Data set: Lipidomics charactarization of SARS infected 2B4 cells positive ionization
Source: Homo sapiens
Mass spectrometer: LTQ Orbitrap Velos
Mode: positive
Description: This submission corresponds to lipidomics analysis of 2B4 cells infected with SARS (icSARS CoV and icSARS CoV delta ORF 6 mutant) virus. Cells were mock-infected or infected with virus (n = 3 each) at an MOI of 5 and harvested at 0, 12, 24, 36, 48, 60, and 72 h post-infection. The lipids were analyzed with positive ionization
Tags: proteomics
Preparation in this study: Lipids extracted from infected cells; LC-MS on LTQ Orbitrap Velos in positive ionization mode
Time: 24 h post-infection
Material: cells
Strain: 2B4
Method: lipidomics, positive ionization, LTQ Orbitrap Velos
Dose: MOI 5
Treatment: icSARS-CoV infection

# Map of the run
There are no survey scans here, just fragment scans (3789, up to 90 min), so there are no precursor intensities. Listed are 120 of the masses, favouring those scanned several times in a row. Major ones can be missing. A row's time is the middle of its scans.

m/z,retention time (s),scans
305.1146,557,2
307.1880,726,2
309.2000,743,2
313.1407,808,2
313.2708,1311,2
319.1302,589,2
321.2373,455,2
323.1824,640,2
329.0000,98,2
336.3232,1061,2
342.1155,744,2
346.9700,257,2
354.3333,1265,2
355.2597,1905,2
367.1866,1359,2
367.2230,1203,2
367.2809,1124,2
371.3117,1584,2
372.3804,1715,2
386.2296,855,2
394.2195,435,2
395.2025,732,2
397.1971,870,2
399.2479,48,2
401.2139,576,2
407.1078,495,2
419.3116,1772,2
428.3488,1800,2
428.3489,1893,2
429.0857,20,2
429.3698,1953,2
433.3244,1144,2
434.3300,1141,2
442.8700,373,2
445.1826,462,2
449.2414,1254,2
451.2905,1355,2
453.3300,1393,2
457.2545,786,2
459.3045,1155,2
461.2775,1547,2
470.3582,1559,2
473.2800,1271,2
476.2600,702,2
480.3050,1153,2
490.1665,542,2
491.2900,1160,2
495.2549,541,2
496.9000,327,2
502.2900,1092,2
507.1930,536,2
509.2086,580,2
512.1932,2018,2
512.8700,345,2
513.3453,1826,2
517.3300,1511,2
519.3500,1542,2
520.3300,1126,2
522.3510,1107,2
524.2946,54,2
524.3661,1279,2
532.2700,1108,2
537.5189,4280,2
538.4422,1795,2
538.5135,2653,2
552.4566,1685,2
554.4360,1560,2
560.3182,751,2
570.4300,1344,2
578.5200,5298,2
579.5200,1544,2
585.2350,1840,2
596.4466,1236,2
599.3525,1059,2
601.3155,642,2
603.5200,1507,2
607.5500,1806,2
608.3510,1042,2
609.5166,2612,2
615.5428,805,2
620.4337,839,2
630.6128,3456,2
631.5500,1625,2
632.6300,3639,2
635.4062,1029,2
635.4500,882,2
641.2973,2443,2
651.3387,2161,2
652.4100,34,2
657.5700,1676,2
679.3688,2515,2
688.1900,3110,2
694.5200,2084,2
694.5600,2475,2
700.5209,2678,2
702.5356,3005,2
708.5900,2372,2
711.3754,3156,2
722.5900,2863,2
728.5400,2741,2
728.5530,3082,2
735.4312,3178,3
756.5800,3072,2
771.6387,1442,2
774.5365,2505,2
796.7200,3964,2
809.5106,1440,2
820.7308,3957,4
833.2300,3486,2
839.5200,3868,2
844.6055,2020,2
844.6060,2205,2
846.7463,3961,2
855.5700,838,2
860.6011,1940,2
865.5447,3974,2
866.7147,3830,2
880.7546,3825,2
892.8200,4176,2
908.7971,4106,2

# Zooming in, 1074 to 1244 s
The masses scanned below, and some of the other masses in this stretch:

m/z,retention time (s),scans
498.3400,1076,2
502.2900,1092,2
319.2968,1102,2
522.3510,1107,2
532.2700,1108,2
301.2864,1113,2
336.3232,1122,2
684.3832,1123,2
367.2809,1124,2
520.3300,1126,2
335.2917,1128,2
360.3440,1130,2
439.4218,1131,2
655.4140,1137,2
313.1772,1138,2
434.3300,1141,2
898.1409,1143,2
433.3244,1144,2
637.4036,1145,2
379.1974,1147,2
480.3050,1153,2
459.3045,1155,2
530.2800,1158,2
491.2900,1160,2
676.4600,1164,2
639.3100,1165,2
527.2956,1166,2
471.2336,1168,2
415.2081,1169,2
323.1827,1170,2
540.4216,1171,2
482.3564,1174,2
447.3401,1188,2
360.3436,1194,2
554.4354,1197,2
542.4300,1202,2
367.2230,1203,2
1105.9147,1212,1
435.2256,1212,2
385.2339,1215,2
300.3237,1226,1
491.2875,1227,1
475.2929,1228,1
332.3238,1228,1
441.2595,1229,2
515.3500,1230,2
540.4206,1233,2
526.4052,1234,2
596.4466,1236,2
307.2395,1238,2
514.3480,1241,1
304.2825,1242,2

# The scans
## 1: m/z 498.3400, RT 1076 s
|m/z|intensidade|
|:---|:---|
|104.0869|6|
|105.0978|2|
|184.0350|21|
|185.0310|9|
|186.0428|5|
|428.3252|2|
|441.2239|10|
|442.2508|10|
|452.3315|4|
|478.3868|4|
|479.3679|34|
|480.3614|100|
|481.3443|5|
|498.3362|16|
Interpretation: Best ion formula, uncertain: C27H48NO7+. A better scan would help confirm this. Some main peaks are unassigned, so the spectrum may be mixed.

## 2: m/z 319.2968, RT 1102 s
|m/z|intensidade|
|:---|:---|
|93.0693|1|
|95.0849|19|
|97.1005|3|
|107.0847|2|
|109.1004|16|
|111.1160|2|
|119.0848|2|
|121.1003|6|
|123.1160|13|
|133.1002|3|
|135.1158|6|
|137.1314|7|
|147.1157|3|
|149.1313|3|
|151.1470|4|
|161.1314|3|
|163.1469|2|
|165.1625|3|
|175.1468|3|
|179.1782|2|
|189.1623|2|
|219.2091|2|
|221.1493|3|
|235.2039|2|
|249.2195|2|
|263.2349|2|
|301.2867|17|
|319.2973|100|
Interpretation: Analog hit: FA 18:2 | [M+H-H2O]+ | delta +56.0626 | +C4H8. 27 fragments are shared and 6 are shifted. That gives C22H39O+. Reads as C4H8 more (longer chain). Treat the relationship as a lead only.
Assigned peaks: 93.0693 C7H9+; 95.0849 C7H11+; 97.1005 C7H13+; 107.0847 C8H11+; 109.1004 C8H13+; 111.1160 C8H15+; 119.0848 C9H11+; 121.1003 C9H13+; 123.1160 C9H15+; 133.1002 C10H13+; 135.1158 C10H15+; 137.1314 C10H17+; 147.1157 C11H15+; 149.1313 C11H17+; 151.1470 C11H19+; 161.1314 C12H17+; 163.1469 C12H19+; 165.1625 C12H21+; 175.1468 C13H19+; 179.1782 C13H23+; 189.1623 C14H21+; 219.2091 C16H27+; 235.2039 C16H27O+ (C6H12 lost); 263.2349 C18H31O+ (C4H8 lost); 301.2867 C22H37+ (H2O lost); 319.2973 C22H39O+ (precursor)

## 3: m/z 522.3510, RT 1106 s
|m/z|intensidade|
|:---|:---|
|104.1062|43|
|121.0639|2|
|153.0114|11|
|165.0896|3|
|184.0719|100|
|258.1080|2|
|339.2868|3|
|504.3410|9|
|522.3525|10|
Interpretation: Level 3: LPC 18:1 | C26H52NO7P | [M+H]+.
Assigned peaks: 104.1062 C5H14NO+; 184.0719 C5H15NO4P+; 504.3410 C26H51NO6P+ (H2O lost); 522.3525 C26H53NO7P+ (precursor)

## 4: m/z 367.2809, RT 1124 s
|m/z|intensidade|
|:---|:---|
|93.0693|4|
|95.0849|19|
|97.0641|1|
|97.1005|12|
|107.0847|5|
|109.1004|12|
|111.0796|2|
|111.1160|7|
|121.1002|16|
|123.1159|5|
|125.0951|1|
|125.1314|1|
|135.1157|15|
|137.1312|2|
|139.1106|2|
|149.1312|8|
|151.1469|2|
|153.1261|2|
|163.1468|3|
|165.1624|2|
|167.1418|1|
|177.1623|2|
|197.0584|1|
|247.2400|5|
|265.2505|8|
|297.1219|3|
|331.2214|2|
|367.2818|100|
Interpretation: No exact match. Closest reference: MG 18:1 ([M+H-H2O]+ 339.2894), shifted by +27.9949 (+CO). (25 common, 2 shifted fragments) Ion formula C22H39O4+. Treat the relationship as a lead only.
Assigned peaks: 93.0693 C7H9+; 95.0849 C7H11+; 97.0641 C6H9O+; 97.1005 C7H13+; 107.0847 C8H11+; 109.1004 C8H13+; 111.0796 C7H11O+; 111.1160 C8H15+; 121.1002 C9H13+; 123.1159 C9H15+; 125.0951 C8H13O+; 125.1314 C9H17+; 135.1157 C10H15+; 137.1312 C10H17+; 139.1106 C9H15O+; 149.1312 C11H17+; 151.1469 C11H19+; 153.1261 C10H17O+; 163.1468 C12H19+; 165.1624 C12H21+; 167.1418 C11H19O+; 177.1623 C13H21+; 247.2400 C18H31+; 265.2505 C18H33O+; 367.2818 C22H39O4+ (precursor)

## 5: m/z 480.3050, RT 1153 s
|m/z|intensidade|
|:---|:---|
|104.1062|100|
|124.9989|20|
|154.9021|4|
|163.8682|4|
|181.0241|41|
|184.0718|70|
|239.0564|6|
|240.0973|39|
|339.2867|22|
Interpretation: Ion formula C23H47NO7P+; adduct and structure open. Estimated probability 1.00. Class: Glycerophospholipids.
Assigned peaks: 104.1062 C5H14NO+; 124.9989 C2H6O4P+; 181.0241 C5H10O5P+; 184.0718 C5H15NO4P+; 240.0973 C8H19NO5P+; 339.2867 C21H39O3+

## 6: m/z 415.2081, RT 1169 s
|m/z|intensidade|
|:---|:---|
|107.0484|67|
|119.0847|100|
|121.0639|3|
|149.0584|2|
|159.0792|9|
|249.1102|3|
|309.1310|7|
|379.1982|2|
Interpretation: Ion formula C24H31O6+; adduct and structure open. Estimated probability 0.99.
Assigned peaks: 107.0484 C7H7O+; 119.0847 C9H11+; 159.0792 C11H11O+; 309.1310 C16H21O6+

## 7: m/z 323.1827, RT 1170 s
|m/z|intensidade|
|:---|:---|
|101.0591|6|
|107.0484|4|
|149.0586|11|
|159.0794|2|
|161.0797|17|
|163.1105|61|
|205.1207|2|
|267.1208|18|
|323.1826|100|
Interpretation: Best ion formula, uncertain: C18H27O5+. Estimated probability 0.60.
Assigned peaks: 101.0591 C5H9O2+; 107.0484 C7H7O+; 149.0586 C9H9O2+; 161.0797 C7H13O4+; 163.1105 C11H15O+; 267.1208 C14H19O5+ (C4H8 lost); 323.1826 C18H27O5+ (precursor)
Possible structures for C18H26O5 [M+H]+ (probability): CC(C)(C)c1cc(CCC(=O)OCC2(CO)COC2)ccc1O (in silico) 0.14; something else 0.86

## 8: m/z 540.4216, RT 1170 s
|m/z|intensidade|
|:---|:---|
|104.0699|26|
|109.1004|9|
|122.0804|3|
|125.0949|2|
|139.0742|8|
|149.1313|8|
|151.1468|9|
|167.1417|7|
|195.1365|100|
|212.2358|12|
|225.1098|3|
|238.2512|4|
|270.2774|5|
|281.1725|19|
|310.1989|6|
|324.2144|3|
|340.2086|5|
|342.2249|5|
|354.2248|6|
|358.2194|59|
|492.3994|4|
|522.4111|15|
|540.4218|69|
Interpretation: Best ion formula, uncertain: C31H58NO6+. Estimated probability 0.67.
Assigned peaks: 104.0699 C4H10NO2+; 109.1004 C8H13+; 139.0742 C8H11O2+; 149.1313 C11H17+; 151.1468 C11H19+; 167.1417 C11H19O+; 195.1365 C12H19O2+; 212.2358 C14H30N+; 238.2512 C16H32N+; 270.2774 C17H36NO+; 281.1725 C16H25O4+; 310.1989 C17H28NO4+; 340.2086 C18H30NO5+; 342.2249 C18H32NO5+; 354.2248 C19H32NO5+; 358.2194 C18H32NO6+; 522.4111 C31H56NO5+ (H2O lost); 540.4218 C31H58NO6+ (precursor)

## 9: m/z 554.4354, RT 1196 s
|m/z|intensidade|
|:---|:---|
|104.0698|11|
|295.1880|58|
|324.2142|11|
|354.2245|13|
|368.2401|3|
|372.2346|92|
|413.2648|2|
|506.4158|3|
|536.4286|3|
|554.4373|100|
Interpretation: Level 4: C32H59NO6 | [M+H]+.
Assigned peaks: 104.0698 C4H10NO2+; 295.1880 C17H27O4+; 324.2142 C18H30NO4+; 354.2245 C19H32NO5+; 372.2346 C19H34NO6+; 554.4373 C32H60NO6+ (precursor)

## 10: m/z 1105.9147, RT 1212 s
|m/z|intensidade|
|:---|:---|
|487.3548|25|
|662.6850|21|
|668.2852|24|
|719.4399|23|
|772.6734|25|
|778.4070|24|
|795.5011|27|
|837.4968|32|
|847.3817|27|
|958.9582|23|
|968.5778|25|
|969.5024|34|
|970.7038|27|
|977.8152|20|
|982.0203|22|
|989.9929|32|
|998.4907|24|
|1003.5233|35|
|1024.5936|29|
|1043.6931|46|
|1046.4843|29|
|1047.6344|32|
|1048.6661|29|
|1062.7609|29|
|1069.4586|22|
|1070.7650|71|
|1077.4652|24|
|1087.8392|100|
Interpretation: No confident formula. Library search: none.

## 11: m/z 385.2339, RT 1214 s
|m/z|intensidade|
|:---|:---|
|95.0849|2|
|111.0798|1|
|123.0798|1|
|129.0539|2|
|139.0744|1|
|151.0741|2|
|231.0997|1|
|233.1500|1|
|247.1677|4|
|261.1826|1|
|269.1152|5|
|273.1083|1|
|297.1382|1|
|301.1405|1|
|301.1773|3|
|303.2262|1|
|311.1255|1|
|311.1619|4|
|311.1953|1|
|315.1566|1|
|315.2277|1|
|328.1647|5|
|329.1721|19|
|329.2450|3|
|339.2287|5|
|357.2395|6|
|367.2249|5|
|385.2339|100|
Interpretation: Ion formula C24H33O4+; adduct and structure open. Estimated probability 0.98.
Assigned peaks: 95.0849 C7H11+; 111.0798 C7H11O+; 123.0798 C8H11O+; 129.0539 C6H9O3+; 139.0744 C8H11O2+; 151.0741 C9H11O2+; 231.0997 C14H15O3+; 247.1677 C16H23O2+; 261.1826 C17H25O2+; 269.1152 C17H17O3+; 301.1405 C18H21O4+ (C6H12 lost); 301.1773 C19H25O3+ (C5H8O lost); 311.1619 C20H23O3+ (C4H10O lost); 315.1566 C19H23O4+ (C5H10 lost); 328.1647 C20H24O4+•; 329.1721 C20H25O4+ (C4H8 lost); 329.2450 C22H33O2+ (C2O2 lost); 339.2287 C23H31O2+ (CH2O2 lost); 357.2395 C23H33O3+ (CO lost); 367.2249 C24H31O3+ (H2O lost); 385.2339 C24H33O4+ (precursor)

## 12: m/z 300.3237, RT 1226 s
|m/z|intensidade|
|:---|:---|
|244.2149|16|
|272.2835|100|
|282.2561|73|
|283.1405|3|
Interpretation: Best ion formula, uncertain: C19H42NO+. A better scan would help confirm this. Some main peaks are unassigned, so the spectrum may be mixed.

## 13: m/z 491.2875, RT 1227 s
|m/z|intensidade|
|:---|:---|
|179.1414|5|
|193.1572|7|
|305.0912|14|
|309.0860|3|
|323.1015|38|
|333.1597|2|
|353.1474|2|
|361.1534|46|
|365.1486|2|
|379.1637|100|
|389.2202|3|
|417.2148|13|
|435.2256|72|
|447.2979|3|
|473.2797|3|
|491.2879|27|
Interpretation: Ion C28H44O5P+, likely [M+H]+ of C28H43O5P; structure open. Estimated probability 0.85.
Assigned peaks: 179.1414 C12H19O+; 193.1572 C13H21O+; 305.0912 C16H18O4P+; 323.1015 C16H20O5P+; 361.1534 C20H26O4P+; 379.1637 C20H28O5P+; 417.2148 C24H34O4P+ (C4H10O lost); 435.2256 C24H36O5P+ (C4H8 lost); 491.2879 C28H44O5P+ (precursor)

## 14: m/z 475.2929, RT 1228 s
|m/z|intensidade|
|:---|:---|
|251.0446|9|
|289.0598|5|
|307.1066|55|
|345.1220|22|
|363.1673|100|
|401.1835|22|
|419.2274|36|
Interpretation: Ion C28H44O4P+, likely [M+H]+ of C28H43O4P; structure open. Some main peaks are unassigned, so the spectrum may be mixed.

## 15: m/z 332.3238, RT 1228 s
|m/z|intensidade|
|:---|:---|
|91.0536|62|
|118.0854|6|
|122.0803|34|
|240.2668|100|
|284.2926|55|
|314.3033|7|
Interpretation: Low-mass fragments fit 122.0803 C4H12NO3+, 118.0854 C5H12NO2+, 91.0536 C7H7+. Formula candidates: C18H42N3O2+, score 0.18. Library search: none.

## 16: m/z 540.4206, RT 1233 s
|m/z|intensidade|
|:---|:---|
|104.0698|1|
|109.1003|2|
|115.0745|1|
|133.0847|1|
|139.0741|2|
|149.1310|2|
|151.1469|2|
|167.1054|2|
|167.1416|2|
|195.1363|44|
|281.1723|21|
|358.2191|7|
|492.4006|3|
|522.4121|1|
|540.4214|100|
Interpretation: Best ion formula, uncertain: C31H58NO6+. Estimated probability 0.67.
Assigned peaks: 109.1003 C8H13+; 151.1469 C11H19+; 195.1363 C12H19O2+; 281.1723 C16H25O4+; 358.2191 C18H32NO6+; 492.4006 C30H54NO4+ (CH4O2 lost); 540.4214 C31H58NO6+ (precursor)

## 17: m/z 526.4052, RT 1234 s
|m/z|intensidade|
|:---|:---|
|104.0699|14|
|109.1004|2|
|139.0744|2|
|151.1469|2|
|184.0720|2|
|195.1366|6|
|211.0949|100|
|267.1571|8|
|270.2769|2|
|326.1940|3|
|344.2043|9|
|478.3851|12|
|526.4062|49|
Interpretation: Best ion formula, uncertain: C30H56NO6+. A better scan would help confirm this. Estimated probability 0.73.
Assigned peaks: 104.0699 C4H10NO2+; 195.1366 C12H19O2+; 211.0949 C11H15O4+; 267.1571 C15H23O4+; 344.2043 C17H30NO6+; 478.3851 C29H52NO4+ (CH4O2 lost); 526.4062 C30H56NO6+ (precursor)

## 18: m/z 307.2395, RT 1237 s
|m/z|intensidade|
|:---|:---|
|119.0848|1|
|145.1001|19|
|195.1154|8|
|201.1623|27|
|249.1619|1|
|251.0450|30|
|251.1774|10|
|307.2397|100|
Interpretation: Precursor loses C4H8 to 251.1774. Low-mass fragments fit 145.1001 C11H13+. No confident formula. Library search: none.

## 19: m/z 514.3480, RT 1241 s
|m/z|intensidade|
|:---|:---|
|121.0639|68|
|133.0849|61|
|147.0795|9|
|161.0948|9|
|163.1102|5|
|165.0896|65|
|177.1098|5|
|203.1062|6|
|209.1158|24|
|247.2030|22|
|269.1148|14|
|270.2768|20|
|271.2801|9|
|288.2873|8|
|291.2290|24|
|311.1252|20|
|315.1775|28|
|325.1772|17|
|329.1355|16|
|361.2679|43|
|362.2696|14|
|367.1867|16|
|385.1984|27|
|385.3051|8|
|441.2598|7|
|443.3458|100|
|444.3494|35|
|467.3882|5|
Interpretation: Ion C31H48NO5+, likely [M+NH4]+ of C31H44O5; structure open. Estimated probability 0.77.
Assigned peaks: 121.0639 C8H9O+; 147.0795 C10H11O+; 161.0948 C11H13O+; 163.1102 C11H15O+; 165.0896 C10H13O2+; 209.1158 C12H17O3+; 247.2030 C17H27O+; 269.1148 C17H17O3+; 270.2768 C17H36NO+; 288.2873 C17H38NO2+; 291.2290 C19H31O2+; 325.1772 C21H25O3+; 329.1355 C19H21O5+; 385.1984 C23H29O5+; 441.2598 C27H37O5+ (C4H11N lost)

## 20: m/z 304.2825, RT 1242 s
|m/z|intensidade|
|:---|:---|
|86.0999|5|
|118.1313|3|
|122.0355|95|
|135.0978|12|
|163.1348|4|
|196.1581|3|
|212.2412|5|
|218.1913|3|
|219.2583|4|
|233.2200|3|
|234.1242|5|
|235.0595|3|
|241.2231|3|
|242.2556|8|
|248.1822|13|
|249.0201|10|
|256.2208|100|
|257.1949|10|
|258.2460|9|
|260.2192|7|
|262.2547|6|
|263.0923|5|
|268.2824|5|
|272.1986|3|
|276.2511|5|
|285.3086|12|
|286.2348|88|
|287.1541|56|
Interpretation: Ion formula C17H38NO3+; adduct and structure open. A better scan would help confirm this.

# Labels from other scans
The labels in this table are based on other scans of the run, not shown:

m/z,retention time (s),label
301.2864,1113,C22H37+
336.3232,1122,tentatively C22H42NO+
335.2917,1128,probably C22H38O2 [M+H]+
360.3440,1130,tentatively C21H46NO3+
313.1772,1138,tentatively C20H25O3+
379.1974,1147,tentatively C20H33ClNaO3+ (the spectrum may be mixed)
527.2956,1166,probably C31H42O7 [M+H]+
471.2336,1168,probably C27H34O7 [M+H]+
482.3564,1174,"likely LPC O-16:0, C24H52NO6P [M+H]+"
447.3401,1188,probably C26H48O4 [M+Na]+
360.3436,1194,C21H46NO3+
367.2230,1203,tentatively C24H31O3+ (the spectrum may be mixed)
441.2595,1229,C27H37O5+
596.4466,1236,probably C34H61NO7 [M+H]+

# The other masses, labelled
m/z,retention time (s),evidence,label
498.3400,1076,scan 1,tentatively C27H48NO7+ (the spectrum may be mixed)
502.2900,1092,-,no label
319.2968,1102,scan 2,C22H39O+
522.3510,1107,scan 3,"LPC 18:1, C26H52NO7P [M+H]+"
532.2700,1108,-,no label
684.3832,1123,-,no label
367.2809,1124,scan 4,C22H39O4+
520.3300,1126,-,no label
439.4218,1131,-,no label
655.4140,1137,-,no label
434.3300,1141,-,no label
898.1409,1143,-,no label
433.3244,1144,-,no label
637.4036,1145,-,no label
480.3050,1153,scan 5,C23H47NO7P+
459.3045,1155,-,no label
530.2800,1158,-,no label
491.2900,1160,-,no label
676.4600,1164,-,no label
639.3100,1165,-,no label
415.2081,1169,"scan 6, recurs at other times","C24H31O6+ (perhaps background, or a peak's tail)"
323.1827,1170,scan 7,tentatively C18H27O5+
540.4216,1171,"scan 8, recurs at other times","tentatively C31H58NO6+ (perhaps background, or a peak's tail)"
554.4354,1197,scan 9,probably C32H59NO6 [M+H]+
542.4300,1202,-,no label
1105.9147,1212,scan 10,no label
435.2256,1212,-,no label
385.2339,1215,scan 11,C24H33O4+
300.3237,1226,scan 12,tentatively C19H42NO+ (the spectrum may be mixed)
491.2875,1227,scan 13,probably C28H43O5P [M+H]+
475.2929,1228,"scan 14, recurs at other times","probably C28H43O4P [M+H]+ (the spectrum may be mixed) (perhaps background, or a peak's tail)"
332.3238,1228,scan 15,no label
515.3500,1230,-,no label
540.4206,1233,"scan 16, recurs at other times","tentatively C31H58NO6+ (perhaps background, or a peak's tail)"
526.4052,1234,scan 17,tentatively C30H56NO6+
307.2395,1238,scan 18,no label
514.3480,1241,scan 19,probably C31H44O5 [M+NH4]+
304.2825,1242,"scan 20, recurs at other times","probably C17H38NO3+ (perhaps background, or a peak's tail)"